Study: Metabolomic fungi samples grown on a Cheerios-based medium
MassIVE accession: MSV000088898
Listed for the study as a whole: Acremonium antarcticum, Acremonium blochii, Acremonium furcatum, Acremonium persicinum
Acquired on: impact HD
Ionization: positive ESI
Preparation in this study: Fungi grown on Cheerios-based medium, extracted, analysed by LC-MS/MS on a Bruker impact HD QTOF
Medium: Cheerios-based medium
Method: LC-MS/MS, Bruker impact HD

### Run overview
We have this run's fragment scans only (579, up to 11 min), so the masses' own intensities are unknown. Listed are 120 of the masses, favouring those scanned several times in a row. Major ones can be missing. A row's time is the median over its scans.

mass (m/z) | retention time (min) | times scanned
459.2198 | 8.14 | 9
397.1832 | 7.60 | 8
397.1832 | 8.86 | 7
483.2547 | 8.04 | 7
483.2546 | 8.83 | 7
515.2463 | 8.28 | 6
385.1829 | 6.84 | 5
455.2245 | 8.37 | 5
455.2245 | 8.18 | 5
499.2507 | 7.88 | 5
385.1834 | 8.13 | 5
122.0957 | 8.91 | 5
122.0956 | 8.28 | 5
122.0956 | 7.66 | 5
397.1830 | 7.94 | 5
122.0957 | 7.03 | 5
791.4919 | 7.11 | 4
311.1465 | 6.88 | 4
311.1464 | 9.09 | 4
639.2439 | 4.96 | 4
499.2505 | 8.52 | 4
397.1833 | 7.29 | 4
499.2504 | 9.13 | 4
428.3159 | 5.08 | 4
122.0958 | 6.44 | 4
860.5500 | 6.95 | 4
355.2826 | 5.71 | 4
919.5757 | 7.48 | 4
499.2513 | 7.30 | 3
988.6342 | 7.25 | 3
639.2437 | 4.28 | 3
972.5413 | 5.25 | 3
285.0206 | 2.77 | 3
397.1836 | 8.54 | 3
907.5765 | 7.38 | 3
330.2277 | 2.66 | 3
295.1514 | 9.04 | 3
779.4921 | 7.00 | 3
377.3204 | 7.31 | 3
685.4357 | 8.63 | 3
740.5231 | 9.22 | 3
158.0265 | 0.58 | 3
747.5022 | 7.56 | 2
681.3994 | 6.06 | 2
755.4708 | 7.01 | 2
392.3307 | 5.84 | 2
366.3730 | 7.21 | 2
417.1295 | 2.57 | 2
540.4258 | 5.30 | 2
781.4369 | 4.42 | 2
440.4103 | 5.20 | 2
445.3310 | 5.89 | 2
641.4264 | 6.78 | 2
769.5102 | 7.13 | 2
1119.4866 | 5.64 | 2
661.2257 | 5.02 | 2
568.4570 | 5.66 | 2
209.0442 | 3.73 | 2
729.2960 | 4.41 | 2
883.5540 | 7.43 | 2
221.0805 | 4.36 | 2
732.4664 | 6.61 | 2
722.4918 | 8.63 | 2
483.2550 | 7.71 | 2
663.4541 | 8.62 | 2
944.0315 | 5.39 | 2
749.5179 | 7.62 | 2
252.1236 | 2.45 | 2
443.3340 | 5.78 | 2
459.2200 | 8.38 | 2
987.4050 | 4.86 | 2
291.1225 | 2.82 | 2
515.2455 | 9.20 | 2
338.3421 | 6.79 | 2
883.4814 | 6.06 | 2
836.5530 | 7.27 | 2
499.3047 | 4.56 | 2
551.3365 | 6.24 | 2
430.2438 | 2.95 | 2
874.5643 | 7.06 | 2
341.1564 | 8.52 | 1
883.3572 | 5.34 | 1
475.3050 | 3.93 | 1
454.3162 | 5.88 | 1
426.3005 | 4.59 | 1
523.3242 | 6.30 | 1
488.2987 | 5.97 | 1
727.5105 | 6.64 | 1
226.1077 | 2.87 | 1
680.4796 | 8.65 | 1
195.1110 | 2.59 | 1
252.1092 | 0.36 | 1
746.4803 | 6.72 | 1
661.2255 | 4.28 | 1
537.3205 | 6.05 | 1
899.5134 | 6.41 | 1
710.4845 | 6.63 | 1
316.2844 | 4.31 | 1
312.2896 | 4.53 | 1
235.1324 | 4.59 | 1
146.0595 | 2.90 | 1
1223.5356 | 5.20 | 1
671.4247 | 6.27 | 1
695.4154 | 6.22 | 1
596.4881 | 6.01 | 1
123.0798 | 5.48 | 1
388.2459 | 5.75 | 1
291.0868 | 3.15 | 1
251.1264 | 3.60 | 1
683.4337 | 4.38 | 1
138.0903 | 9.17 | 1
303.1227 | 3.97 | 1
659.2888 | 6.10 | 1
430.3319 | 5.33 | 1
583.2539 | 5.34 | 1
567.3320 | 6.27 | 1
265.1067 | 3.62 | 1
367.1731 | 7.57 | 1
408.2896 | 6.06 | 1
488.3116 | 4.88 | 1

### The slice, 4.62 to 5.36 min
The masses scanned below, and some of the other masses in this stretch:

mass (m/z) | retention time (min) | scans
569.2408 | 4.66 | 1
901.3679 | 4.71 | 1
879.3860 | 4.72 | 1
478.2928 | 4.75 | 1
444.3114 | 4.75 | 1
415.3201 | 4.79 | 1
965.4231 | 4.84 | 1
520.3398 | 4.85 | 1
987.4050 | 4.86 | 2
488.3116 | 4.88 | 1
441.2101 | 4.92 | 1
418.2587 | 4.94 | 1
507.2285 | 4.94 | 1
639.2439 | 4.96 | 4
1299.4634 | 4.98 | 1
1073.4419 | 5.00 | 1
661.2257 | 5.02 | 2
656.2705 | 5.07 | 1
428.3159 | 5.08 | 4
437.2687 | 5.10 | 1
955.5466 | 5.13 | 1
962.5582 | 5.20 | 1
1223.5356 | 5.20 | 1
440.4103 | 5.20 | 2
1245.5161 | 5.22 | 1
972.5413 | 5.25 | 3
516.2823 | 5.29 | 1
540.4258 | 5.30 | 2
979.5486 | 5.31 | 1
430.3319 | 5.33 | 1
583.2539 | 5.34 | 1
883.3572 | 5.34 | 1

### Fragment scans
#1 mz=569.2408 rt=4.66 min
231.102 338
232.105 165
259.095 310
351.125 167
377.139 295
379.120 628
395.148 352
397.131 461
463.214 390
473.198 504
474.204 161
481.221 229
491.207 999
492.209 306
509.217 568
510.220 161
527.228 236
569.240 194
The ion is C31H37O10+.
Assigned peaks: 231.102: C14H15O3+; 259.095: C15H15O4+; 351.125: C14H23O10+; 395.148: C23H23O6+; 473.198: C29H29O6+; 481.221: C28H33O7+ (C3H4O3 lost); 491.207: C29H31O7+ (C2H6O3 lost); 509.217: C29H33O8+ (C2H4O2 lost); 527.228: C29H35O9+ (C2H2O lost); 569.240: C31H37O10+ precursor

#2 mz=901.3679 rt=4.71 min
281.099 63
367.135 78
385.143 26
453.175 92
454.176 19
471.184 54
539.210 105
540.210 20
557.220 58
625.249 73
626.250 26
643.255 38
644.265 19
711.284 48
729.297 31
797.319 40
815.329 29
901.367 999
[M+Na]+ of C40H62O21, probably CC(O)CC(=O)OC(C)CC(=O)OC(C)CC(=O)OC(C)CC(=O)OC(C)CC(=O)OC(C)CC(=O)OC(C)CC(=O)OC(C)CC(=O)OC(C)CC(=O)OC(C)CC(=O)O.
Assigned peaks: 453.175: C22H29O10+; 901.367: C40H62NaO21+ precursor
Possible structures for C40H62O21 [M+Na]+ (probability): CC(O)CC(=O)OC(C)CC(=O)OC(C)CC(=O)OC(C)CC(=O)OC(C)CC(=O)OC(C)CC(=O)OC(C)CC(=O)OC(C)CC(=O)OC(C)CC(=O)OC(C)CC(=O)O 75%; none of these 25%

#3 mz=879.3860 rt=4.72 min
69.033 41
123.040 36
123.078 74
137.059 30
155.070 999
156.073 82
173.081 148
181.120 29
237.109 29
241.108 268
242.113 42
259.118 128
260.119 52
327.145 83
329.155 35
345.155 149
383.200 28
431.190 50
Appears at about the same time as scan 2, and the two masses fit one molecule, C40H62O21, as [M+Na]+ there and [M+H]+ here. Tentatively CC(O)CC(=O)OC(C)CC(=O)OC(C)CC(=O)OC(C)CC(=O)OC(C)CC(=O)OC(C)CC(=O)OC(C)CC(=O)OC(C)CC(=O)OC(C)CC(=O)OC(C)CC(=O)O (C40H62O21, [M+H]+).
Assigned peaks: 69.033: C4H5O+; 155.070: C8H11O3+; 173.081: C8H13O4+; 241.108: C12H17O5+; 259.118: C12H19O6+; 345.155: C16H25O8+; 431.190: C20H31O10+
Possible structures for C40H62O21 [M+H]+ (probability): CC(O)CC(=O)OC(C)CC(=O)OC(C)CC(=O)OC(C)CC(=O)OC(C)CC(=O)OC(C)CC(=O)OC(C)CC(=O)OC(C)CC(=O)OC(C)CC(=O)OC(C)CC(=O)O 60%; none of these 40%

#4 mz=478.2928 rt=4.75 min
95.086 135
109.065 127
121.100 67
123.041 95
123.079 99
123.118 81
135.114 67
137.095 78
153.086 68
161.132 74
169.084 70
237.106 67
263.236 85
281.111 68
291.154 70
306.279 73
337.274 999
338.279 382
Lipid: LPE 18:2 (C23H44NO7P, [M+H]+).
Assigned peaks: 95.086: C7H11+; 109.065: C7H9O+; 121.100: C9H13+; 123.118: C9H15+; 137.095: C9H13O+; 161.132: C12H17+; 263.236: C18H31O+; 281.111: C11H22O6P+; 306.279: C20H36NO+; 337.274: C21H37O3+

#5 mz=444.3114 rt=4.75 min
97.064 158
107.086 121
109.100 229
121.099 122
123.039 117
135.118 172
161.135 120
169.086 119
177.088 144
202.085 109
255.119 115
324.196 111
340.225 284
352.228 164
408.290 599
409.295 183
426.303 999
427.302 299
The ion is C27H42NO4+.

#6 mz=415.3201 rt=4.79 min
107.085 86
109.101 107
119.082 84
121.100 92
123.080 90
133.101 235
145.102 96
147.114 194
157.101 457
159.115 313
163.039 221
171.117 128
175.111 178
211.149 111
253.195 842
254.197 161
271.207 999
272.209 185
Formula C27H42O3, ion [M+H]+. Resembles diosgenin (C1(C)C2C(CC3C4CC=C5CC(O)CCC5(C)C4CCC32C)OC12CCC(C)CO2) but not peak for peak; possibly an isomer.
Assigned peaks: 107.085: C8H11+; 109.101: C8H13+; 121.100: C9H13+; 133.101: C10H13+; 145.102: C11H13+; 157.101: C12H13+; 159.115: C12H15+; 171.117: C13H15+; 175.111: C12H15O+; 211.149: C16H19+; 253.195: C19H25+; 271.207: C19H27O+

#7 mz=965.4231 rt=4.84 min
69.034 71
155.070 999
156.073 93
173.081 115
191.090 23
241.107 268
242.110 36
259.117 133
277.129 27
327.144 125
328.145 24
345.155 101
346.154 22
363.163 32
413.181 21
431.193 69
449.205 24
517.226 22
The ion is C44H69O23+. Class: Carboxylic acids and derivatives. Another ion of the same compound would help confirm this.
Assigned peaks: 69.034: C4H5O+; 155.070: C8H11O3+; 173.081: C8H13O4+; 241.107: C12H17O5+; 259.117: C12H19O6+; 327.144: C16H23O7+; 345.155: C16H25O8+

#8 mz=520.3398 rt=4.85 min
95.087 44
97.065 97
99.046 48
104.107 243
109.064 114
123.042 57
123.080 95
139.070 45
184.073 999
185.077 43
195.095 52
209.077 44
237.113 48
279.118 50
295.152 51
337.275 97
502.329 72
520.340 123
Fragments are those of a lysophosphatidylcholine. Mass fits LPC 18:2, C26H50NO7P, as [M+H]+.
Assigned peaks: 97.065: C6H9O+; 104.107: C5H14NO+; 109.064: C7H9O+; 184.073: C5H15NO4P+; 502.329: C26H49NO6P+ (H2O lost); 520.340: C26H51NO7P+ precursor

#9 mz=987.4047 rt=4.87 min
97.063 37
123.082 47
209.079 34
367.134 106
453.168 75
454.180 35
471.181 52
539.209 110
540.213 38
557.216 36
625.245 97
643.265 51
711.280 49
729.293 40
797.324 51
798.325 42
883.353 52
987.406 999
C44H68NaO23+; most likely C44H68O23 as [M+Na]+. No structure assigned.
Assigned peaks: 557.216: C24H38NaO13+; 987.406: C44H68NaO23+ precursor
Possible structures for C44H68O23 [M+Na]+ (probability): CC(O)CC(=O)OC(C)CC(=O)OC(C)CC(=O)OC(C)CC(=O)OC(C)CC(=O)OC(C)CC(=O)OC(C)CC(=O)OC(C)CC(=O)OC(C)CC(=O)OC(C)CC(=O)OC(C)CC(=O)O (in silico) 20%; none of these 80%

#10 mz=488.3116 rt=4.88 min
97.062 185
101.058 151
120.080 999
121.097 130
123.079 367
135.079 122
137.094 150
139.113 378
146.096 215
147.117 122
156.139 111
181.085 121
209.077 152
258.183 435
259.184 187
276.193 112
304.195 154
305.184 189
Tentatively Beauverolide I, CCCCC(C)C1CC(=O)NC(Cc2ccccc2)C(=O)NC(C)C(=O)NC(CC(C)C)C(=O)O1 or a related isomer (C27H41N3O5, [M+H]+).
Assigned peaks: 101.058: C5H9O2+; 120.080: C8H10N+; 121.097: C4H13N2O2+; 135.079: C9H11O+; 146.096: C10H12N+; 147.117: C11H15+; 156.139: C9H18NO+; 181.085: C10H13O3+; 258.183: C17H24NO+; 305.184: C17H25N2O3+
Possible structures for C27H41N3O5 [M+H]+ (probability): Beauverolide I, CCCCC(C)C1CC(=O)NC(Cc2ccccc2)C(=O)NC(C)C(=O)NC(CC(C)C)C(=O)O1 43%; none of these 57%

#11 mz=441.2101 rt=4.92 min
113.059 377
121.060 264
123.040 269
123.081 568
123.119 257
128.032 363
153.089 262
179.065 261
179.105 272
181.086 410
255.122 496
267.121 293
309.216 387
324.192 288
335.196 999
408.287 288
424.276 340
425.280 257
No confident match or formula.

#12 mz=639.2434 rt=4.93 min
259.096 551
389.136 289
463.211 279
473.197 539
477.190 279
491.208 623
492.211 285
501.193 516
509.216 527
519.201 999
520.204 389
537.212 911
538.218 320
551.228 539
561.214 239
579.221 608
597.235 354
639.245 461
C34H38O12, [M+H]+: CC(=O)OC1(C)C(=O)C2=COC3(C=C2C(=C2C(=O)C(C)(OC(C)=O)C(=O)C4=COC5(CCCC(C)O5)CC42)C1=O)CCCC(C)O3 or an isomer (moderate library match).
Assigned peaks: 259.096: C15H15O4+; 463.211: C28H31O6+; 477.190: C28H29O7+; 509.216: C29H33O8+; 519.201: C30H31O8+; 537.212: C30H33O9+; 551.228: C31H35O9+ (C3H4O3 lost); 561.214: C32H33O9+ (C2H6O3 lost); 579.221: C32H35O10+ (C2H4O2 lost); 597.235: C32H37O11+ (C2H2O lost); 639.245: C34H39O12+ precursor

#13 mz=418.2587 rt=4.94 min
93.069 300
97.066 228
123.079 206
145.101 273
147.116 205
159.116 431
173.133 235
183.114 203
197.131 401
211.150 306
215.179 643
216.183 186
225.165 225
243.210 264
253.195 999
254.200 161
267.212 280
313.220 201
C24H36NO5+; most likely C24H35NO5 as [M+H]+. No structure assigned. Another ion of the same compound would help confirm this.
Assigned peaks: 93.069: C7H9+; 145.101: C11H13+; 147.116: C11H15+; 159.116: C12H15+; 173.133: C13H17+; 197.131: C15H17+; 215.179: C16H23+; 243.210: C18H27+; 253.195: C19H25+

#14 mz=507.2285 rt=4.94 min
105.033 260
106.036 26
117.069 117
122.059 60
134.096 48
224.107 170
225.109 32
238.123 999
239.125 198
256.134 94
[M+H]+ of Asperphenamate (C32H30N2O4); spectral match. O=C(NC(COC(=O)C(Cc1ccccc1)NC(=O)c1ccccc1)Cc1ccccc1)c1ccccc1.
Assigned peaks: 105.033: C7H5O+ benzoyl; 117.069: C9H9+; 122.059: C7H8NO+ (piece *NC(=O)c1ccccc1); 134.096: C9H12N+; 224.107: C15H14NO+ (piece *C(Cc1ccccc1)NC(=O)c1ccccc1); 238.123: C16H16NO+ (piece *CC(Cc1ccccc1)NC(=O)c1ccccc1); 256.134: C16H18NO2+

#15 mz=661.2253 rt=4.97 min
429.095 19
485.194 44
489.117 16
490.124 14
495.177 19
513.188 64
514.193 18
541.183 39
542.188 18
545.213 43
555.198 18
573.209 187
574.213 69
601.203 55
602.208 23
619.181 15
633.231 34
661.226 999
Comes out with scan 12, and together they fit one molecule, C34H38O12, as [M+H]+ there and [M+Na]+ here. [M+Na]+ of C34H38O12; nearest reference CC(=O)OC1(C)C(=O)C2=COC3(C=C2C(=C2C(=O)C(C)(OC(C)=O)C(=O)C4=COC5(CCCC(C)O5)CC42)C1=O)CCCC(C)O3, or a close isomer.
Assigned peaks: 619.181: C31H32NaO12+ (C3H6 lost); 633.231: C33H38NaO11+ (CO lost); 661.226: C34H38NaO12+ precursor

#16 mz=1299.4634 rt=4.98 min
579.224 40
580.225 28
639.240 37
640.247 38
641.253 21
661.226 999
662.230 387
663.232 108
Elutes with scan 12, and the two masses fit one molecule, C34H38O12, as [M+H]+ there and [2M+Na]+ here. So this ion is probably C68H76NaO24+.

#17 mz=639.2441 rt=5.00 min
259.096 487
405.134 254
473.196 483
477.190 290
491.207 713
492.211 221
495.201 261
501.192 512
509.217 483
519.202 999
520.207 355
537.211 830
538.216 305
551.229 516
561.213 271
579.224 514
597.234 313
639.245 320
Level 3: C34H38O12 | [M+H]+ | CC(=O)OC1(C)C(=O)C2=COC3(C=C2C(=C2C(=O)C(C)(OC(C)=O)C(=O)C4=COC5(CCCC(C)O5)CC42)C1=O)CCCC(C)O3 or isomer.
Assigned peaks: 259.096: C15H15O4+; 405.134: C24H21O6+; 477.190: C28H29O7+; 495.201: C28H31O8+; 509.217: C29H33O8+; 519.202: C30H31O8+; 537.211: C30H33O9+; 551.229: C31H35O9+ (C3H4O3 lost); 561.213: C32H33O9+ (C2H6O3 lost); 579.224: C32H35O10+ (C2H4O2 lost); 597.234: C32H37O11+ (C2H2O lost); 639.245: C34H39O12+ precursor

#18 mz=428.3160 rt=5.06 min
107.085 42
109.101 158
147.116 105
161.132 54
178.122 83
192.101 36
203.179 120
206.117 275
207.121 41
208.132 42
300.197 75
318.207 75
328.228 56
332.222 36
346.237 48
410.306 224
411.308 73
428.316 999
The ion is C27H42NO3+. Class: Prenol lipids.
Assigned peaks: 107.085: C8H11+; 109.101: C8H13+; 147.116: C11H15+; 161.132: C12H17+; 178.122: C11H16NO+; 192.101: C11H14NO2+; 203.179: C15H23+; 206.117: C12H16NO2+; 208.132: C12H18NO2+; 318.207: C19H28NO3+; 328.228: C21H30NO2+; 332.222: C20H30NO3+ (C7H12 lost); 346.237: C21H32NO3+ (C6H10 lost); 410.306: C27H40NO2+ (H2O lost); 428.316: C27H42NO3+ precursor

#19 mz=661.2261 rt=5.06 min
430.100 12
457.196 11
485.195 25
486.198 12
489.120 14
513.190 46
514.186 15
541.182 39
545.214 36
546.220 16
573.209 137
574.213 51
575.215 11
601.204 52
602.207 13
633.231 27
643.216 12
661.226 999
Elutes with scan 12, and together they fit one molecule, C34H38O12, as [M+H]+ there and [M+Na]+ here. C34H38O12, [M+Na]+: CC(=O)OC1(C)C(=O)C2=COC3(C=C2C(=C2C(=O)C(C)(OC(C)=O)C(=O)C4=COC5(CCCC(C)O5)CC42)C1=O)CCCC(C)O3 or an isomer (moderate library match).
Assigned peaks: 633.231: C33H38NaO11+ (CO lost); 643.216: C34H36NaO11+ (H2O lost); 661.226: C34H38NaO12+ precursor

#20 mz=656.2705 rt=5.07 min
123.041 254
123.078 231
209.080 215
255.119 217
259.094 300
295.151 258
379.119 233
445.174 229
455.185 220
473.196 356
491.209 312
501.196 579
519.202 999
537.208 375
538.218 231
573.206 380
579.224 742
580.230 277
Best ion formula, uncertain: C34H42NO12+. Another ion of the same compound would help confirm this.
Assigned peaks: 209.080: C11H13O4+; 259.094: C15H15O4+; 295.151: C16H23O5+; 445.174: C31H25O3+; 491.209: C22H35O12+; 501.196: C23H33O12+; 519.202: C30H31O8+; 537.208: C30H33O9+; 573.206: C33H33O9+; 579.224: C32H35O10+ (C2H7NO2 lost)

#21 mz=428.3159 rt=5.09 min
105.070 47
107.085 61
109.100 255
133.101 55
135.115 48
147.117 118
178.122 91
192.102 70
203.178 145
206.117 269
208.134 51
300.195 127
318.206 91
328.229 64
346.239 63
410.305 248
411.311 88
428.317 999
The ion is C27H42NO3+.
Assigned peaks: 105.070: C8H9+; 107.085: C8H11+; 109.100: C8H13+; 133.101: C10H13+; 135.115: C10H15+; 147.117: C11H15+; 178.122: C11H16NO+; 192.102: C11H14NO2+; 203.178: C15H23+; 206.117: C12H16NO2+; 208.134: C12H18NO2+; 300.195: C19H26NO2+; 318.206: C19H28NO3+; 346.239: C21H32NO3+ (C6H10 lost); 410.305: C27H40NO2+ (H2O lost); 428.317: C27H42NO3+ precursor
Possible structures for C27H41NO3 [M+H]+ (probability): CC(C)=CC=CC(C)C1CCC2(C)CC3C4=C(CCC12)C(=O)N(CCO)C4CC3(C)O 13%; none of these 87%

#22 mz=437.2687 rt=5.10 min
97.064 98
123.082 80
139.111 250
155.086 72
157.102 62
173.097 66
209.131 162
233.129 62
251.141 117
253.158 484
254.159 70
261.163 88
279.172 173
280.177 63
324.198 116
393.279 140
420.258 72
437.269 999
Best ion formula, uncertain: C28H37O4+.
Assigned peaks: 97.064: C6H9O+; 139.111: C9H15O+; 155.086: C12H11+; 209.131: C16H17+; 251.141: C18H19O+; 253.158: C18H21O+; 261.163: C20H21+; 279.172: C20H23O+; 393.279: C27H37O2+ (CO2 lost); 437.269: C28H37O4+ precursor

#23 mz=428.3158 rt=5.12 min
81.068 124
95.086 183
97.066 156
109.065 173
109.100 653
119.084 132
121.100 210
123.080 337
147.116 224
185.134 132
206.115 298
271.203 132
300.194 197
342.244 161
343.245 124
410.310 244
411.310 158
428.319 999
Candidate ion formulas, none certain: C27H42NO3+, score 0.69. If right, neutral C27H41NO3, [M+H]+. If C27H42NO3+: fragment formulas: 342.244 C22H32NO2+, 300.194 C19H26NO2+, 271.203 C19H27O+, 206.115 C12H16NO2+, 147.116 C11H15+, 121.100 C9H13+, 119.084 C9H11+, 109.100 C8H13+, 109.065 C7H9O+, 95.086 C7H11+, 81.068 C6H9+.

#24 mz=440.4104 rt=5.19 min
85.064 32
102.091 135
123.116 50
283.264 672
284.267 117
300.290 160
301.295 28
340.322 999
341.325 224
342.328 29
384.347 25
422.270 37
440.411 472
C27H54NO3+; most likely C27H53NO3 as [M+H]+. No structure assigned.
Assigned peaks: 102.091: C5H12NO+; 123.116: C9H15+; 283.264: C18H35O2+; 300.290: C18H38NO2+; 340.322: C21H42NO2+; 440.411: C27H54NO3+ precursor
Possible structures for C27H53NO3 [M+H]+ (probability): CCCCCCCCCCCCCCCC(=O)OCCN1C(C)(C)CC(O)CC1(C)C (in silico) 20%; none of these 80%

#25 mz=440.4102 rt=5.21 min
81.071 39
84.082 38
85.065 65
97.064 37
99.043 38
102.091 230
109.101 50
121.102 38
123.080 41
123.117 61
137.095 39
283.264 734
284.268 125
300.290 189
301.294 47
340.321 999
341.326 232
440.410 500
C27H54NO3+; most likely C27H53NO3 as [M+H]+. No structure assigned.
Assigned peaks: 85.065: C5H9O+; 102.091: C5H12NO+; 109.101: C8H13+; 123.117: C9H15+; 283.264: C18H35O2+; 300.290: C18H38NO2+; 340.321: C21H42NO2+; 440.410: C27H54NO3+ precursor
Possible structures for C27H53NO3 [M+H]+ (probability): CCCCCCCCCCCCCCCC(=O)OCCN1C(C)(C)CC(O)CC1(C)C (in silico) 20%; none of these 80%

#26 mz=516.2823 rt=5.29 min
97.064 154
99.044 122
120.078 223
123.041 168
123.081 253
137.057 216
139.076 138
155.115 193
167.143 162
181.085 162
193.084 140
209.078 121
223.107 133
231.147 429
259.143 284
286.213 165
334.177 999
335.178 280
Small ions: 139.076 C8H11O2+.

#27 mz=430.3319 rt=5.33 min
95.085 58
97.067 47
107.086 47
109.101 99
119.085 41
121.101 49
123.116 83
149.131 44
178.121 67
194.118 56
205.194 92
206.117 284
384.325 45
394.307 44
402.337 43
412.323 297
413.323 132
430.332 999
The ion is C27H44NO3+.
Assigned peaks: 95.085: C7H11+; 107.086: C8H11+; 109.101: C8H13+; 119.085: C9H11+; 121.101: C9H13+; 123.116: C9H15+; 149.131: C11H17+; 178.121: C11H16NO+; 194.118: C11H16NO2+; 205.194: C15H25+; 206.117: C12H16NO2+; 384.325: C26H42NO+ (CH2O2 lost); 394.307: C27H40NO+ (2 H2O lost); 402.337: C26H44NO2+ (CO lost); 430.332: C27H44NO3+ precursor
Possible structures for C27H43NO3 [M+H]+ (probability): CC(C)=CCCC(C)C1CCC2(C)CC3C4=C(CCC12)C(=O)N(CCO)C4CC3(C)O 8%; CC(C)=CCCC(C)C1CCC2(C)CC3C4C(CCC12)C(=O)N1CCOC41CC3(C)O 6%; CC(C)CCCC(C)C1CCC2C3C(O)C(=NO)C4=CC(=O)CCC4(C)C3CCC12C 4%; none of these 82%

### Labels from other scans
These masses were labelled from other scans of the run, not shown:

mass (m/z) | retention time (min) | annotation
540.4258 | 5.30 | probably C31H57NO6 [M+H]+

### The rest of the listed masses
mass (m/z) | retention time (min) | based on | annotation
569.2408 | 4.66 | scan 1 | C31H37O10+
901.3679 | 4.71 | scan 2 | likely CC(O)CC(=O)OC(C)CC(=O)OC(C)CC(=O)OC(C)CC(=O)OC(C)CC(=O)OC(C)CC(=O)OC(C)CC(=O)OC(C)CC(=O)OC(C)CC(=O)OC(C)CC(=O)O, C40H62O21 [M+Na]+
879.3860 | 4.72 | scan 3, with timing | probably [M+H]+ of the molecule that gives 901.3679 (C40H62O21)
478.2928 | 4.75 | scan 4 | LPE 18:2, C23H44NO7P [M+H]+
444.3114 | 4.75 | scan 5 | probably C27H42NO4+
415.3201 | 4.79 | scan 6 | tentatively diosgenin or an isomer, C27H42O3 [M+H]+
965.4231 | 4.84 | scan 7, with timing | probably [M+H]+ of the molecule that gives 987.4050 (C44H68O23)
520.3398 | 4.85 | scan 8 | LPC 18:2, C26H50NO7P [M+H]+
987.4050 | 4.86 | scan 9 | probably C44H68O23 [M+Na]+
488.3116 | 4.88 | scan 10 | tentatively Beauverolide I or an isomer, C27H41N3O5 [M+H]+
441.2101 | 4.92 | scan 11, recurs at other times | unassigned (perhaps background, or a peak's tail)
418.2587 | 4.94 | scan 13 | probably C24H35NO5 [M+H]+
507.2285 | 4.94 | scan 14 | putatively Asperphenamate, C32H30N2O4 [M+H]+
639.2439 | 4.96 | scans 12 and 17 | tentatively CC(=O)OC1(C)C(=O)C2=COC3(C=C2C(=C2C(=O)C(C)(OC(C)=O)C(=O)C4=COC5(CCCC(C)O5)CC42)C1=O)CCCC(C)O3 or an isomer, C34H38O12 [M+H]+
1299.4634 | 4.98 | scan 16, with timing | probably [2M+Na]+ of the molecule that gives 639.2439 (C34H38O12)
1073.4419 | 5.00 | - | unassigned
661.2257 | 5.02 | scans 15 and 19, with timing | probably [M+Na]+ of the molecule that gives 639.2439 (C34H38O12)
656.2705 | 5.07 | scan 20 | tentatively C34H42NO12+
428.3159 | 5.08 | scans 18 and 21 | C27H42NO3+
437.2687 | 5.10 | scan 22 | tentatively C28H37O4+
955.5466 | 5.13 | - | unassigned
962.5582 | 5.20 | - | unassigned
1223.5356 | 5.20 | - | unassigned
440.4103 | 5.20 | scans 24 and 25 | probably C27H53NO3 [M+H]+
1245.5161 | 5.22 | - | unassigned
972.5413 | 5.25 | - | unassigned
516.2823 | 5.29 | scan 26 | unassigned
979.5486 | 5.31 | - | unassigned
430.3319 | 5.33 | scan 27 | C27H44NO3+
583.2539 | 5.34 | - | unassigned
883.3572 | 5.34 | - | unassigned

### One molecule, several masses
- At 4.71 min, 2 masses probably come from one molecule, likely CC(O)CC(=O)OC(C)CC(=O)OC(C)CC(=O)OC(C)CC(=O)OC(C)CC(=O)OC(C)CC(=O)OC(C)CC(=O)OC(C)CC(=O)OC(C)CC(=O)OC(C)CC(=O)O (C40H62O21): 901.3679 [M+Na]+ and 879.3860 [M+H]+.
- At 4.86 min, 2 masses probably come from one molecule, C44H68O23: 987.4050 [M+Na]+ and 965.4231 [M+H]+.
- At 4.96 min, 3 masses probably come from one molecule, tentatively CC(=O)OC1(C)C(=O)C2=COC3(C=C2C(=C2C(=O)C(C)(OC(C)=O)C(=O)C4=COC5(CCCC(C)O5)CC42)C1=O)CCCC(C)O3 or an isomer (C34H38O12): 639.2439 [M+H]+, 661.2257 [M+Na]+ and 1299.4634 [2M+Na]+.